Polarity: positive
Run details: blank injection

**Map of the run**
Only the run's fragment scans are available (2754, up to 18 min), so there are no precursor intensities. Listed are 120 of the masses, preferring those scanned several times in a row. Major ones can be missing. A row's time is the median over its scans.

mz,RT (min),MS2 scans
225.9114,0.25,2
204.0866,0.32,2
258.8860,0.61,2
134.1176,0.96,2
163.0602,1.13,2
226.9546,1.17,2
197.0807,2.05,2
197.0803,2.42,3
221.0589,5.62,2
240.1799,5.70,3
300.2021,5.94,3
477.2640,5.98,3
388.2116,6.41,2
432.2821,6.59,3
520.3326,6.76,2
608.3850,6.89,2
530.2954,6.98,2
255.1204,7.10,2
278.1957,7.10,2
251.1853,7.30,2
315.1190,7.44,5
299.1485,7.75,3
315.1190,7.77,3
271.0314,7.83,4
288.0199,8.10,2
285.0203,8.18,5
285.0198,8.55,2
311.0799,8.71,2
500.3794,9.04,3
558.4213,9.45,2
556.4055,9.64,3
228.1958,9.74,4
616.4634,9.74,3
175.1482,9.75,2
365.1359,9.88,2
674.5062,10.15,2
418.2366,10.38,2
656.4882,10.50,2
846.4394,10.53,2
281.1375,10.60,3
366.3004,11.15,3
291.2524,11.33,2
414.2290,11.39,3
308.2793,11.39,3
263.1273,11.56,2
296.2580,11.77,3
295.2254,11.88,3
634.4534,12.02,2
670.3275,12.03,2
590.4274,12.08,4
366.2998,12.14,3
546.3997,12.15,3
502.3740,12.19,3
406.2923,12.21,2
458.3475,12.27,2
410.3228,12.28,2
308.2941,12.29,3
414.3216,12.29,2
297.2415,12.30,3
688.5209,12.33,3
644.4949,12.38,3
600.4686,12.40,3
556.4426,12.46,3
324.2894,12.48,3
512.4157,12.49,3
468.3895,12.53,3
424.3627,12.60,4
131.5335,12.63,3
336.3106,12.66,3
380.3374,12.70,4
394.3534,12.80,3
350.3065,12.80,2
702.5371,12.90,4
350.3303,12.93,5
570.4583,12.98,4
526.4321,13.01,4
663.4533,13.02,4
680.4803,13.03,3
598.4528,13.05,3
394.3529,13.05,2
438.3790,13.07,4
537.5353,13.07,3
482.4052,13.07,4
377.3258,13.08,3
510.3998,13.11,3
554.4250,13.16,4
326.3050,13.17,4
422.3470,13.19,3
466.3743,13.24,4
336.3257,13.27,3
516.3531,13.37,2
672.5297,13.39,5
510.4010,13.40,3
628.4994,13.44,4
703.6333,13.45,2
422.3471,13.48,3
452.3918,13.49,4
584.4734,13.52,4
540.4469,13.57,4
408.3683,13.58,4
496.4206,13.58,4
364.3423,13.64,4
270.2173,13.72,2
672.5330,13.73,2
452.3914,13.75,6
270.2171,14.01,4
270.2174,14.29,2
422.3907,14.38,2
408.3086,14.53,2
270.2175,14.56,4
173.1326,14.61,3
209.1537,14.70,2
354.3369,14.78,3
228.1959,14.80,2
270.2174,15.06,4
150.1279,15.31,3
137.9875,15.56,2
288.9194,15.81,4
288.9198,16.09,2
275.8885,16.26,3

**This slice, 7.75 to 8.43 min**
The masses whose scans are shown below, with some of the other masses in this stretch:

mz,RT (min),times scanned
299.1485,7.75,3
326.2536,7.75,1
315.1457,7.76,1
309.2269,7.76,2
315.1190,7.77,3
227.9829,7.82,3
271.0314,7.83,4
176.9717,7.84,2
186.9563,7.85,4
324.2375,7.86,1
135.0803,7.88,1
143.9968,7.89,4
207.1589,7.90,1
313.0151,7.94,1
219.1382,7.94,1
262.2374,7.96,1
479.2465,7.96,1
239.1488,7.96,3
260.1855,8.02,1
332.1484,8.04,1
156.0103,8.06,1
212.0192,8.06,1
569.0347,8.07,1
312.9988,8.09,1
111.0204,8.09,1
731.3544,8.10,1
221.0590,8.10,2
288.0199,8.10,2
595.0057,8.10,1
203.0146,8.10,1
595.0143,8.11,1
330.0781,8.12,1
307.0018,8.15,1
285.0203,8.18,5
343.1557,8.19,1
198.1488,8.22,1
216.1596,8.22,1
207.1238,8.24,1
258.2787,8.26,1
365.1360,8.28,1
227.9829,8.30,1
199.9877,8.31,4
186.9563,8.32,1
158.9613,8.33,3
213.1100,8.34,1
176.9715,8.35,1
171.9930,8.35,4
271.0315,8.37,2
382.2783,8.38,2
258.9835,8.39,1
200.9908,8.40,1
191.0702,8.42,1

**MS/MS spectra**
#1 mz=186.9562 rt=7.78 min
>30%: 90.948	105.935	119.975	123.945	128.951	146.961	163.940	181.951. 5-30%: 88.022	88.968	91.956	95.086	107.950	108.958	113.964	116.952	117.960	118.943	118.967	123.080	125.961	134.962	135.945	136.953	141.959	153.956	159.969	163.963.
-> Reads as inorganic or metal-containing ion. (p = 0.80)

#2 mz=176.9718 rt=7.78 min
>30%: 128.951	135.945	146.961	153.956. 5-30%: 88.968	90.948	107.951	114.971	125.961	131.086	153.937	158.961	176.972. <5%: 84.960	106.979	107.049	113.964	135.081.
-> Reads as inorganic or metal-containing ion. (p = 0.80)

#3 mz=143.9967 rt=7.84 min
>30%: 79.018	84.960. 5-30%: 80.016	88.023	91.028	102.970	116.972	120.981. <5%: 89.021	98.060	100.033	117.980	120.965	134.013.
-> Reads as calcium adduct ion (CaC3H6NO3+). (p = 0.58)

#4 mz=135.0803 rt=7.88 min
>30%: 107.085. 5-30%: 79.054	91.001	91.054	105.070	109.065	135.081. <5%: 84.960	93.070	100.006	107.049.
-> Ion C9H11O+, likely [M+H]+ of C9H10O; structure open. (p = 0.87).
Peak assignments: 135.081 precursor | 109.065 C7H9O+ (C2H2 lost) | 107.085 C8H11+ (CO lost) | 105.070 C8H9+ (CH2O lost) | 91.054 C7H7+ (C2H4O lost) | 79.054 C6H7+ (C3H4O lost)
Ranked candidates for C9H10O [M+H]+: 3,4-Dimethylbenzaldehyde, Cc1ccc(C=O)cc1C: 0.15 | 2,4-Dimethylbenzaldehyde, Cc1ccc(C=O)c(C)c1: 0.07 | 3,5-Dimethylbenzaldehyde, Cc1cc(C)cc(C=O)c1: 0.04 | something else: 0.74

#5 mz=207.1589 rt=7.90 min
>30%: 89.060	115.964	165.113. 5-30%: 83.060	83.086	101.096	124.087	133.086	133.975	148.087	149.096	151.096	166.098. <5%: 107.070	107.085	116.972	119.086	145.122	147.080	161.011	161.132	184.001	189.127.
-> [M+H]+ of C10H22O4, probably Triethylene glycol monobutyl ether, CCCCOCCOCCOCCO. (p = 0.80).
Peak assignments: 151.096 C6H15O4+ (piece *OCCOCCOCCO) | 133.086 C6H13O3+ (piece *CCOCCOCCO) | 101.096 C6H13O+ (piece *CCOCCCC) | 89.060 C4H9O2+ (piece *CCOCCO) | 83.086 C6H11+
Ranked candidates for C10H22O4 [M+H]+: Triethylene glycol monobutyl ether, CCCCOCCOCCOCCO: 0.80 | something else: 0.20

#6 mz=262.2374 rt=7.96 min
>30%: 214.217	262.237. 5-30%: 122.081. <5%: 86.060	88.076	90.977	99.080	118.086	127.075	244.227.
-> Ion C14H32NO3+, likely [M+H]+ of C14H31NO3; structure open. (p = 0.81).
Peak assignments: 262.237 precursor | 214.217 C13H28NO+ (CH4O2 lost) | 122.081 C4H12NO3+ | 118.086 C5H12NO2+ | 88.076 C4H10NO+
Ranked candidates for C14H31NO3 [M+H]+: N,N-bis(2-hydroxyethyl)decan-1-amine oxide, CCCCCCCCCC[N+]([O-])(CCO)CCO: 0.35 | something else: 0.65

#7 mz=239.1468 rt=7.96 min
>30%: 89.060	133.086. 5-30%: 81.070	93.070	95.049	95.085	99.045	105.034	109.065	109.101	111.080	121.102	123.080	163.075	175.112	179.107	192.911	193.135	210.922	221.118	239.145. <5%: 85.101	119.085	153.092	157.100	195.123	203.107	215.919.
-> Unassigned.

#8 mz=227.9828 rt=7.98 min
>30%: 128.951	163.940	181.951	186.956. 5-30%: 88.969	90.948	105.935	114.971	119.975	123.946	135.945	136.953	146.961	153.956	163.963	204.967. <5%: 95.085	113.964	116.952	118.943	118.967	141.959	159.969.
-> Reads as inorganic or metal-containing ion. (p = 0.80)

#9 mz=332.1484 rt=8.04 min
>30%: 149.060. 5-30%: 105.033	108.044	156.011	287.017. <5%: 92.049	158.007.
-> Tentative composition C18H22NO5+. (p = 0.74).
Peak assignments: 149.060 C9H9O2+ | 108.044 C6H6NO+ | 105.033 C7H5O+

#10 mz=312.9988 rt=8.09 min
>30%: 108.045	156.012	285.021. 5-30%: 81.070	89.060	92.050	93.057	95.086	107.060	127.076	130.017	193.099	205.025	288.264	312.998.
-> No annotation.

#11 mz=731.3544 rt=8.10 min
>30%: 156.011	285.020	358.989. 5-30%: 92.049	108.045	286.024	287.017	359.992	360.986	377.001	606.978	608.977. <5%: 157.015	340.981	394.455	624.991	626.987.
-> Not annotated.

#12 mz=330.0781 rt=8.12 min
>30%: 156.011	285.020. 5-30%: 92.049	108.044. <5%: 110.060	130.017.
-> Formula candidates: C17H16NO4S+, score 0.13. Mass differences fit C2H7N to 285.020.

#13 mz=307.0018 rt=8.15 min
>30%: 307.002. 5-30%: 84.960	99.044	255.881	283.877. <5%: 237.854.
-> Ion formula C10H9ClN4NaO2S+; adduct and structure open. Another ion of the same compound would help confirm this.

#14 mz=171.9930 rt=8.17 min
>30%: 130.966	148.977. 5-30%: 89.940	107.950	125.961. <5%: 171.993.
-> Reads as inorganic or metal-containing ion. (p = 0.80)

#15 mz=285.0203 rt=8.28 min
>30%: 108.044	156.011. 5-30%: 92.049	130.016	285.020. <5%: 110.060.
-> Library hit: Sulfachloropyridazine; C10H9ClN4O2S; [M+H]+; Nc1ccc(S(=O)(=O)Nc2ccc(Cl)nn2)cc1.
Peak assignments: 285.020 precursor | 156.011 C6H6NO2S+ (piece *S(=O)(=O)c1ccc(N)cc1) | 130.016 C4H5ClN3+ (piece *Nc1ccc(Cl)nn1) | 110.060 C6H8NO+ | 108.044 C6H6NO+ | 92.049 C6H6N+ (piece *c1ccc(N)cc1)

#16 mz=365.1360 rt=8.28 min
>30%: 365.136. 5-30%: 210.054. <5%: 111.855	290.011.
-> Ion formula C20H22NaO5+; adduct and structure open. Another ion of the same compound would help confirm this.

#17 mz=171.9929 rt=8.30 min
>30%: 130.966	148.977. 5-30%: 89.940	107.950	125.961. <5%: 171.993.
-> Reads as inorganic or metal-containing ion. (p = 0.80)

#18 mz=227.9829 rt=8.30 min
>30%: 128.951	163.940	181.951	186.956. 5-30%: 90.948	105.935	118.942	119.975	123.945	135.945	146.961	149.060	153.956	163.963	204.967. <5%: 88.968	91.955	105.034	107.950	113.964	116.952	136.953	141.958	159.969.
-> Reads as inorganic or metal-containing ion. (p = 0.80)

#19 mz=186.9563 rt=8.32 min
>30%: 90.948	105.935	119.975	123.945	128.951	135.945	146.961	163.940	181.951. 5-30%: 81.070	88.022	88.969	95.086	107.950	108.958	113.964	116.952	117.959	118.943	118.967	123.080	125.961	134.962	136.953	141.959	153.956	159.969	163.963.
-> Reads as inorganic or metal-containing ion. (p = 0.80)

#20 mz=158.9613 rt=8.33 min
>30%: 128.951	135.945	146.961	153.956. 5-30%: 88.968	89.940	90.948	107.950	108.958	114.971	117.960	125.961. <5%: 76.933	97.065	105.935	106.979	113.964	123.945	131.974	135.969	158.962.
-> Reads as salt cluster ion. (p = 0.80)

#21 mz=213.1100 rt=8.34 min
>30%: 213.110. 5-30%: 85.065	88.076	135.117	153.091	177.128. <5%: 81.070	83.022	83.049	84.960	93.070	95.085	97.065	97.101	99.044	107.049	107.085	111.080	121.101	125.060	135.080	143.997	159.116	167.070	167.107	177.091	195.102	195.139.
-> Ion formula C9H18NaO4+; adduct and structure open. Another ion of the same compound would help confirm this.

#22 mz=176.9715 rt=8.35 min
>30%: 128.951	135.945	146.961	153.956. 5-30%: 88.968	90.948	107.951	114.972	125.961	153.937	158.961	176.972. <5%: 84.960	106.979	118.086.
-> Reads as inorganic or metal-containing ion. (p = 0.80)

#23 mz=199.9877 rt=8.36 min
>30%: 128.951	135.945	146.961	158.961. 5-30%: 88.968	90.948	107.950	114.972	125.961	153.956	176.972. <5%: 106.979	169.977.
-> Reads as inorganic or metal-containing ion. (p = 0.80)

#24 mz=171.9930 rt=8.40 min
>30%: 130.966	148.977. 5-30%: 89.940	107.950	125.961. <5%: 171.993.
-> Reads as inorganic or metal-containing ion. (p = 0.80)

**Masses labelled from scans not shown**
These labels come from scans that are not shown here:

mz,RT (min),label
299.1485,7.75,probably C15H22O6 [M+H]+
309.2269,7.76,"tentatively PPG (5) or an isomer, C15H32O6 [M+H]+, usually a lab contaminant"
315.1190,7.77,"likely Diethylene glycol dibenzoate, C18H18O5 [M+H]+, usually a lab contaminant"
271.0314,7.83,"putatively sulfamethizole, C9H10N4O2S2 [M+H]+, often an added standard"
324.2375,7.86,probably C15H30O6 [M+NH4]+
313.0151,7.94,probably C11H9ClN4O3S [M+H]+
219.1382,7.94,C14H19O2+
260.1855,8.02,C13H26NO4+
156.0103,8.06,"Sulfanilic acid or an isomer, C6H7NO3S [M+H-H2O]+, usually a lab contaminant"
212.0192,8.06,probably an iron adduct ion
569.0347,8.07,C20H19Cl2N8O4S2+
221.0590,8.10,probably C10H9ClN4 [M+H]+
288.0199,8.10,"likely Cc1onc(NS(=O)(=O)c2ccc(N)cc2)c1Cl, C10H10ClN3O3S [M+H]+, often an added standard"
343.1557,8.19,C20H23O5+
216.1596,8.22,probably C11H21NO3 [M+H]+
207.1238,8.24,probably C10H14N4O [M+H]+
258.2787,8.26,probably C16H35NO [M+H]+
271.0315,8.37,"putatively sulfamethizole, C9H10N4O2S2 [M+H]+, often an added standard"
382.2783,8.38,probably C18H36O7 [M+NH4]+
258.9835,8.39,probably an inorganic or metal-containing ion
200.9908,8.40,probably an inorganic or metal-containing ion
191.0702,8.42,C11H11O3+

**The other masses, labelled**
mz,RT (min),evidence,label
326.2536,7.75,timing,"probably [M+NH4]+ of the molecule that gives 309.2269 (tentatively PPG (5) or an isomer), usually a lab contaminant"
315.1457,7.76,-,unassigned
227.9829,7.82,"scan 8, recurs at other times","probably an inorganic or metal-containing ion (perhaps background, or a peak's tail)"
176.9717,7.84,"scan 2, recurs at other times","probably an inorganic or metal-containing ion (perhaps background, or a peak's tail)"
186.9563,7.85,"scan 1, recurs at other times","probably an inorganic or metal-containing ion (perhaps background, or a peak's tail)"
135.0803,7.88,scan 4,probably C9H10O [M+H]+
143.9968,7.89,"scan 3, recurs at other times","probably a calcium adduct ion (perhaps background, or a peak's tail)"
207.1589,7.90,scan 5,"likely Triethylene glycol monobutyl ether, C10H22O4 [M+H]+, usually a lab contaminant"
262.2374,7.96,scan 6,probably C14H31NO3 [M+H]+
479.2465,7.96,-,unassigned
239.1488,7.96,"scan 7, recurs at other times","unassigned (perhaps background, or a peak's tail)"
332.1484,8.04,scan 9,tentatively C18H22NO5+
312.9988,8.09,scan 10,unassigned
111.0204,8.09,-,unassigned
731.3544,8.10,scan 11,unassigned
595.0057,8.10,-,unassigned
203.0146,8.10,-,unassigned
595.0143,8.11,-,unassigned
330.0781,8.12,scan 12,unassigned
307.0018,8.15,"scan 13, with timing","probably [M+Na]+ of the molecule that gives 285.0203 (putatively Sulfachloropyridazine), often an added standard"
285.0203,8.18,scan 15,"putatively Sulfachloropyridazine, C10H9ClN4O2S [M+H]+, often an added standard"
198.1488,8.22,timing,probably [M+H-H2O]+ of the molecule that gives 216.1596 (C11H21NO3)
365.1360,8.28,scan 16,probably C20H22NaO5+
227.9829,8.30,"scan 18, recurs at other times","probably an inorganic or metal-containing ion (perhaps background, or a peak's tail)"
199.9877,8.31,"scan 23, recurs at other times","probably an inorganic or metal-containing ion (perhaps background, or a peak's tail)"
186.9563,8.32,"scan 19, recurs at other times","probably an inorganic or metal-containing ion (perhaps background, or a peak's tail)"
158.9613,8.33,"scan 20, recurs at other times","probably a salt cluster ion (perhaps background, or a peak's tail)"
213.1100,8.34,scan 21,probably C9H18NaO4+
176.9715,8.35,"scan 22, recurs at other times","probably an inorganic or metal-containing ion (perhaps background, or a peak's tail)"
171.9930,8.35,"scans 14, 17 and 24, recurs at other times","probably an inorganic or metal-containing ion (perhaps background, or a peak's tail)"

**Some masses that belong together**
- At 7.76 min, 2 masses probably come from one molecule, tentatively PPG (5) or an isomer (C15H32O6), usually a lab contaminant: 309.2269 [M+H]+ and 326.2536 [M+NH4]+.
- At 8.18 min, 2 masses probably come from one molecule, putatively Sulfachloropyridazine (C10H9ClN4O2S), often an added standard: 285.0203 [M+H]+ and 307.0018 [M+Na]+.
- At 8.22 min, 2 masses probably come from one molecule, C11H21NO3: 216.1596 [M+H]+ and 198.1488 [M+H-H2O]+.